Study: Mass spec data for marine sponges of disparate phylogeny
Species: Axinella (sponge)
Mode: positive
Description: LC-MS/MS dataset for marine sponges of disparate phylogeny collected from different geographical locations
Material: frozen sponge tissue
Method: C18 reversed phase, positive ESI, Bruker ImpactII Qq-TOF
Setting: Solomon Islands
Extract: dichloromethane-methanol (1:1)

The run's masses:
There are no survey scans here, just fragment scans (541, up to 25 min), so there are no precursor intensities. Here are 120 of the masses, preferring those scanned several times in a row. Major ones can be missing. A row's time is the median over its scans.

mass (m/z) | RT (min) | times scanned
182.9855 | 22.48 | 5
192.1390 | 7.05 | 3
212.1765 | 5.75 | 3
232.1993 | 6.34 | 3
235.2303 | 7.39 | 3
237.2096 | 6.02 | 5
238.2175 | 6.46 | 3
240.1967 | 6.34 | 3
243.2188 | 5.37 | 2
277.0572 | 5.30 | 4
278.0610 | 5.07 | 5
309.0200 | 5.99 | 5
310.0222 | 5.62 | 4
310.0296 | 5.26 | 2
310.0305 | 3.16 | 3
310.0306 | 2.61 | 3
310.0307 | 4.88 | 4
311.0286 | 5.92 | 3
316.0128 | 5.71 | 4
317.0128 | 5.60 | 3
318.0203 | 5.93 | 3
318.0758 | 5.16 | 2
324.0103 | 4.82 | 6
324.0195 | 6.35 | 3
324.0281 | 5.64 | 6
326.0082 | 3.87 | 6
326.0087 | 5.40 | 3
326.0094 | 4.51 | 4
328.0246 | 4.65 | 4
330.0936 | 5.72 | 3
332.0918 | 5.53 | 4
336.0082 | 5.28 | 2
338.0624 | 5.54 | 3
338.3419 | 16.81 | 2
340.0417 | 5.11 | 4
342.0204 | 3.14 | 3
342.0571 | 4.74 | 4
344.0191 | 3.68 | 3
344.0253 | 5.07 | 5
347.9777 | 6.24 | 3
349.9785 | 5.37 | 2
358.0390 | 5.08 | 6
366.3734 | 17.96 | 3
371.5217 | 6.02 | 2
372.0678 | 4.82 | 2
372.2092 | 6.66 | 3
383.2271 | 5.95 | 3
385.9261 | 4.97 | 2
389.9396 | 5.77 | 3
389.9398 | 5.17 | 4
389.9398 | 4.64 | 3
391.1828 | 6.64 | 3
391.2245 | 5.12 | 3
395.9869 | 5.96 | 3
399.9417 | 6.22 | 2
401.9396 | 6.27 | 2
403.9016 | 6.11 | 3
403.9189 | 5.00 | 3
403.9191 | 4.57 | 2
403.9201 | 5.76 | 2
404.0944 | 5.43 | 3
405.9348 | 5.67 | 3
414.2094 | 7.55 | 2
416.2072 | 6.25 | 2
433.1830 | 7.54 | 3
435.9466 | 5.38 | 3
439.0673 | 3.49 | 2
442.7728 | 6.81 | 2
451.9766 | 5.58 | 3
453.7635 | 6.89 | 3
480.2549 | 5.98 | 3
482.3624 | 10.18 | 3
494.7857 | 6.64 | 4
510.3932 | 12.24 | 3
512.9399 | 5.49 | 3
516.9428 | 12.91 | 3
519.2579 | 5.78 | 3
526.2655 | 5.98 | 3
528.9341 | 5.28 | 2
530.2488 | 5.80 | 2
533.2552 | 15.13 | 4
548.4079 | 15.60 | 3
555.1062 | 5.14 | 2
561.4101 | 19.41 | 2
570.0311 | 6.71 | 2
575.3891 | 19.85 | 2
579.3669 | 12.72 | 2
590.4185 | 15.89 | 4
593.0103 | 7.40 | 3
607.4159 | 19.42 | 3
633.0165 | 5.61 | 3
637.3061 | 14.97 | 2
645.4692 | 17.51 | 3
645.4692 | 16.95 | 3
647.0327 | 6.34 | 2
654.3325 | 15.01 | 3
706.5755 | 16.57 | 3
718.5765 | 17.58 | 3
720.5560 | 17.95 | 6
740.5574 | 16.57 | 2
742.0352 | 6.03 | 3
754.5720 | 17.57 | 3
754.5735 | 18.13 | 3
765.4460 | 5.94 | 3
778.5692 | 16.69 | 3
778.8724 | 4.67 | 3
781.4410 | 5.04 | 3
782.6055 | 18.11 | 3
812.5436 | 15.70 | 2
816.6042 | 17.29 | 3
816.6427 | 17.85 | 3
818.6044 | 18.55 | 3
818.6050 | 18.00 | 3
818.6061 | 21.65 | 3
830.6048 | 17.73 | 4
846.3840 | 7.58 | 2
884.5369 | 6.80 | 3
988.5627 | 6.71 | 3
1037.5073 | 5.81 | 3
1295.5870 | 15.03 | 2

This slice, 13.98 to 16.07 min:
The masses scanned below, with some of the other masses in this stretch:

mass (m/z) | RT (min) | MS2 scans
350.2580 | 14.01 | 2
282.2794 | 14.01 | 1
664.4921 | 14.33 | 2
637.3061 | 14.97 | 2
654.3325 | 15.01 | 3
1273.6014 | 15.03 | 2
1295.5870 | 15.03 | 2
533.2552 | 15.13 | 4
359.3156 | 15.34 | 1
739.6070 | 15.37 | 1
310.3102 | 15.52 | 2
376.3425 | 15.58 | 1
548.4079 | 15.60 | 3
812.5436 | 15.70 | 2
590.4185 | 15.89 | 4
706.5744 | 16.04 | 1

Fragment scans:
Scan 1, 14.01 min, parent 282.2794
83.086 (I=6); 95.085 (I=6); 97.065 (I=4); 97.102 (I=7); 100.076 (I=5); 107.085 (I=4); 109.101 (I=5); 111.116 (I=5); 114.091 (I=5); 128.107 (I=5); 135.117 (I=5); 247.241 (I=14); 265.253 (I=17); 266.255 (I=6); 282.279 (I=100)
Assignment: Losses from the precursor: NH3 to 265.253, H2O + NH3 to 247.241. Fragment formulas: 265.253 C18H33O+, 247.241 C18H31+, 111.116 C8H15+, 97.102 C7H13+, 95.085 C7H11+, 83.086 C6H11+. Tentatively the lipid FA 18:1 amide (C18H35NO, [M+H]+).

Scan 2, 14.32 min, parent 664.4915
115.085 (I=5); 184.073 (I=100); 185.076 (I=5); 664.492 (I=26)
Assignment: Tentatively the lipid PC 27:0 (C35H70NO8P, [M+H]+).

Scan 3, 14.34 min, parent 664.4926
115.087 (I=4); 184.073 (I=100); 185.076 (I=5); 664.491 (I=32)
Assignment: Tentatively the lipid PC 27:0 (C35H70NO8P, [M+H]+).

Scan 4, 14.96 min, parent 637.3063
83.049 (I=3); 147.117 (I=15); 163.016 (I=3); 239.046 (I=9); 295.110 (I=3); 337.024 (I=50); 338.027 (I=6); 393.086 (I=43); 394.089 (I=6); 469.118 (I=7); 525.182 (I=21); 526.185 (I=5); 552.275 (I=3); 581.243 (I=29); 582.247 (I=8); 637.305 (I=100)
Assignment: Losses from the precursor: C4H8 to 581.243. Fragments: 393.086 C15H23O8P2+, 337.024 C11H15O8P2+. Tentative composition C33H51O8P2+.
Candidates for C33H50O8P2 [M+H]+, with the chance of each: CC(C)(C)c1ccc(OP2(=O)OCC3(CO2)COP(=O)(Oc2ccc(C(C)(C)C)cc2C(C)(C)C)OC3)c(C(C)(C)C)c1 0.47; not listed 0.53

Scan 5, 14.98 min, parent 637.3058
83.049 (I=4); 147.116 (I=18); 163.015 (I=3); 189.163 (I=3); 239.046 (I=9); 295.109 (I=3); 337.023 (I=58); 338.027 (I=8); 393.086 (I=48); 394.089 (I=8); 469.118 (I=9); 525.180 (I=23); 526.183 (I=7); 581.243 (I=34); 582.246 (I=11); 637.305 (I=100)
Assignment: Losses from the precursor: C4H8 to 581.243. Assigned ions: 393.086 C15H23O8P2+, 337.023 C11H15O8P2+. Tentative composition C33H51O8P2+.

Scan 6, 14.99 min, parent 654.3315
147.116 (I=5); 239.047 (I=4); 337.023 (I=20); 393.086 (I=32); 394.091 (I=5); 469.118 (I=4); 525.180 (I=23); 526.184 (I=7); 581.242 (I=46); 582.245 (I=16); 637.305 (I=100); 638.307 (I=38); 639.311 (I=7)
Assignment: Losses from the precursor: NH3 to 637.305. By mass alone: 147.116 C11H15+. No confident formula. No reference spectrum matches.

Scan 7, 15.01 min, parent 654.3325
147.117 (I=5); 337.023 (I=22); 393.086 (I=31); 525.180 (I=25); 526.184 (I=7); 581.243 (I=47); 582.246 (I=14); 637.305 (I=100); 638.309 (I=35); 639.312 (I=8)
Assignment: Losses from the precursor: NH3 to 637.305. By mass alone: 147.117 C11H15+. No confident formula. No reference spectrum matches.

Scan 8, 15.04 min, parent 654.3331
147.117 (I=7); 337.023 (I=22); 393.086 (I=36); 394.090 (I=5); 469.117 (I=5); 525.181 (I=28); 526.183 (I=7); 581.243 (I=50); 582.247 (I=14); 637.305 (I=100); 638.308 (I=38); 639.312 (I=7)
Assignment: Losses from the precursor: NH3 to 637.305. Tentative composition C33H54NO8P2+. The call may need more than this one scan.
Candidates for C33H50O8P2 [M+NH4]+, with the chance of each: CC(C)(C)c1ccc(OP2(=O)OCC3(CO2)COP(=O)(Oc2ccc(C(C)(C)C)cc2C(C)(C)C)OC3)c(C(C)(C)C)c1 0.30; not listed 0.70

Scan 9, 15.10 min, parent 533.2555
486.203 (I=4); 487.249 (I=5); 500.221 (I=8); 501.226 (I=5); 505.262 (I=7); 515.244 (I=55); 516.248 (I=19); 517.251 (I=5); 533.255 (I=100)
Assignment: Losses from the precursor: H2O to 515.244. Tentative composition C33H33N4O3+.

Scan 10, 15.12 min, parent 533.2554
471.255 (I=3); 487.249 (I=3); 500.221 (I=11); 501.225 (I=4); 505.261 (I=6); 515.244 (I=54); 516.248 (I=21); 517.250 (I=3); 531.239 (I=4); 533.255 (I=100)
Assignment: Losses from the precursor: H2O to 515.244, CO to 505.261. Assigned product ions: 515.244 C33H31N4O2+, 505.261 C32H33N4O2+, 487.249 C32H31N4O+, 471.255 C32H31N4+. Tentative composition C33H33N4O3+.

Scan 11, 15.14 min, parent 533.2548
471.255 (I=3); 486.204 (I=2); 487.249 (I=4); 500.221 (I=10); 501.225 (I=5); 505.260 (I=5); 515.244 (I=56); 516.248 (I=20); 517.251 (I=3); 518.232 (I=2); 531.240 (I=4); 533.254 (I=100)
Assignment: Losses from the precursor: H2O to 515.244. Assigned product ions: 515.244 C33H31N4O2+, 505.260 C32H33N4O2+, 487.249 C32H31N4O+. Tentative composition C33H33N4O3+.

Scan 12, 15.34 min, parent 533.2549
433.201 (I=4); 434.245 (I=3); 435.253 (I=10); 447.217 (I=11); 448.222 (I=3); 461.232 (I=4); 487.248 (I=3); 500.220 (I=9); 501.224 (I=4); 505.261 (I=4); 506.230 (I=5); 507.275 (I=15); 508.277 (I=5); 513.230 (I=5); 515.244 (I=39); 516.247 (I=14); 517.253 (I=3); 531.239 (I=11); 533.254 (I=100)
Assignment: Losses from the precursor: H2O to 515.244. Tentative composition C33H33N4O3+. A better scan would help confirm this.

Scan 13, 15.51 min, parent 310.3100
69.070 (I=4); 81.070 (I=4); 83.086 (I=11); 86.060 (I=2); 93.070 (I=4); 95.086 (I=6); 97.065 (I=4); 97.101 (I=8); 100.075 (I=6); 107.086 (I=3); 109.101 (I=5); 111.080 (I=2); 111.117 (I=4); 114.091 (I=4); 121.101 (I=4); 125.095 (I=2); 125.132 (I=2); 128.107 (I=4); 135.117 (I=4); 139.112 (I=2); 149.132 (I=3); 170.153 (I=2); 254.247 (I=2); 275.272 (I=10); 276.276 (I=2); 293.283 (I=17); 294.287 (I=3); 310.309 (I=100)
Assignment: Losses from the precursor: NH3 to 293.283, H2O + NH3 to 275.272, C4H8 to 254.247. Ion C20H40NO+, likely [M+H]+ of C20H39NO; structure open.

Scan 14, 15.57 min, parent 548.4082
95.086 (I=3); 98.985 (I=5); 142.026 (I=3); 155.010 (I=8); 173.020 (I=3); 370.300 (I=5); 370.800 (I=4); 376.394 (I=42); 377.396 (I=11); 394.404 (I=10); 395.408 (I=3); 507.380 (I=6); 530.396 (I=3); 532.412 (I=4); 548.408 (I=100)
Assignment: Fragment formulas: 530.396 C29H57NO5P+, 507.380 C27H56O6P+, 394.404 C26H52NO+, 376.394 C26H50N+, 155.010 C3H8O5P+, 98.985 H4O4P+. Likely the lipid LPE O-24:2 (C29H58NO6P, [M+H]+).

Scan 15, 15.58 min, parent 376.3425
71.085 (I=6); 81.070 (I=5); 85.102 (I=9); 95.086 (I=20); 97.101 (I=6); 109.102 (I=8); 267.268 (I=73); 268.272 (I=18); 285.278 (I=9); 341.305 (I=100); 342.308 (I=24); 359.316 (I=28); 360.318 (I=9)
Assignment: Losses from the precursor: NH3 to 359.316, H2O + NH3 to 341.305. Assigned product ions: 359.316 C21H43O4+, 341.305 C21H41O3+, 267.268 C18H35O+. Ion C21H46NO4+, likely [M+NH4]+ of C21H42O4; structure open. Likely class: Glycerolipids.

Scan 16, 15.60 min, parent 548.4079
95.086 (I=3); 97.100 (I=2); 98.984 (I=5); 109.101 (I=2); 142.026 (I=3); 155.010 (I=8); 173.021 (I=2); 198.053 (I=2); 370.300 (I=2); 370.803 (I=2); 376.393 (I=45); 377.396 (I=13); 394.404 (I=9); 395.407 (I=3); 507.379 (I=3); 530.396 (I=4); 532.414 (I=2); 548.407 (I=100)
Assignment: Assigned ions: 530.396 C29H57NO5P+, 394.404 C26H52NO+, 376.393 C26H50N+, 155.010 C3H8O5P+, 98.984 H4O4P+, 95.086 C7H11+. Likely the lipid LPE O-24:2 (C29H58NO6P, [M+H]+).

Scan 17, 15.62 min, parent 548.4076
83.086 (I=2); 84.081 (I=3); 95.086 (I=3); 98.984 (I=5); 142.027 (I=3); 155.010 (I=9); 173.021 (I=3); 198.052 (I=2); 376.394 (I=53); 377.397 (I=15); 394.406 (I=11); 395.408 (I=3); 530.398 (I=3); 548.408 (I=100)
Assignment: Fragment formulas: 530.398 C29H57NO5P+, 394.406 C26H52NO+, 376.394 C26H50N+, 155.010 C3H8O5P+, 98.984 H4O4P+, 95.086 C7H11+. Likely the lipid LPE O-24:2 (C29H58NO6P, [M+H]+).

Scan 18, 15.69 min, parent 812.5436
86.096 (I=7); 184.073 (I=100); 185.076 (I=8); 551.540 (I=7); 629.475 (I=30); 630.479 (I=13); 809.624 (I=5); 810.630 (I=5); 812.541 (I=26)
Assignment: Assigned ions: 551.540 C36H71O3+, 184.073 C5H15NO4P+, 86.096 C5H12N+. Ion C44H79NO10P+, likely [M+H]+ of C44H78NO10P; structure open.

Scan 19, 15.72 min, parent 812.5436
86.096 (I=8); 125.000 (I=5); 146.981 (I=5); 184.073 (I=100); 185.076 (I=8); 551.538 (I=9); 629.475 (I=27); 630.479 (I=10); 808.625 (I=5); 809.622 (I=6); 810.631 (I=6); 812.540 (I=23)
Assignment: Ion C44H79NO10P+, likely [M+H]+ of C44H78NO10P; structure open. A better scan would help confirm this.

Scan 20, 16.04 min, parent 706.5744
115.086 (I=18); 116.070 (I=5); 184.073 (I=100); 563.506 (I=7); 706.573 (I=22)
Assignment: Fragment formulas: 563.506 C36H67O4+, 184.073 C5H15NO4P+, 116.070 C5H10NO2+. Likely the lipid PC O-31:0 (C39H80NO7P, [M+H]+).

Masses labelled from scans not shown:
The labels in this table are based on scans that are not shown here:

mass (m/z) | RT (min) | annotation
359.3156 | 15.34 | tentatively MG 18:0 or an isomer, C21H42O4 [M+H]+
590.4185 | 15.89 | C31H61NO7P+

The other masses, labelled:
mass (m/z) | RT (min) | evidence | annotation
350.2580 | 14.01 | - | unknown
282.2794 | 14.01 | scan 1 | tentatively FA 18:1 amide, C18H35NO [M+H]+, usually a lab contaminant
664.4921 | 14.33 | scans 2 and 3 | tentatively PC 27:0, C35H70NO8P [M+H]+
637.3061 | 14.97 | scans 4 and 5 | tentatively C33H51O8P2+
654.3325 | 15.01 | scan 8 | tentatively C33H54NO8P2+
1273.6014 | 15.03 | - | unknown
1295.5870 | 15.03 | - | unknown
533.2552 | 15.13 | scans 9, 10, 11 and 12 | tentatively C33H33N4O3+
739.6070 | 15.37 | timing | probably [2M+Na]+ of the molecule that gives 359.3156 (tentatively MG 18:0 or an isomer)
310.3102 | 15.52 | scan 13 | probably C20H39NO [M+H]+
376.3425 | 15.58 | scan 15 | probably C21H42O4 [M+NH4]+
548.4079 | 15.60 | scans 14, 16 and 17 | likely LPE O-24:2, C29H58NO6P [M+H]+
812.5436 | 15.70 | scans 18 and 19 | probably C44H78NO10P [M+H]+
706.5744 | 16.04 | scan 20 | likely PC O-31:0, C39H80NO7P [M+H]+

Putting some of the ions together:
- At 15.34 min, 2 masses probably come from one molecule, tentatively MG 18:0 or an isomer (C21H42O4): 359.3156 [M+H]+ and 739.6070 [2M+Na]+.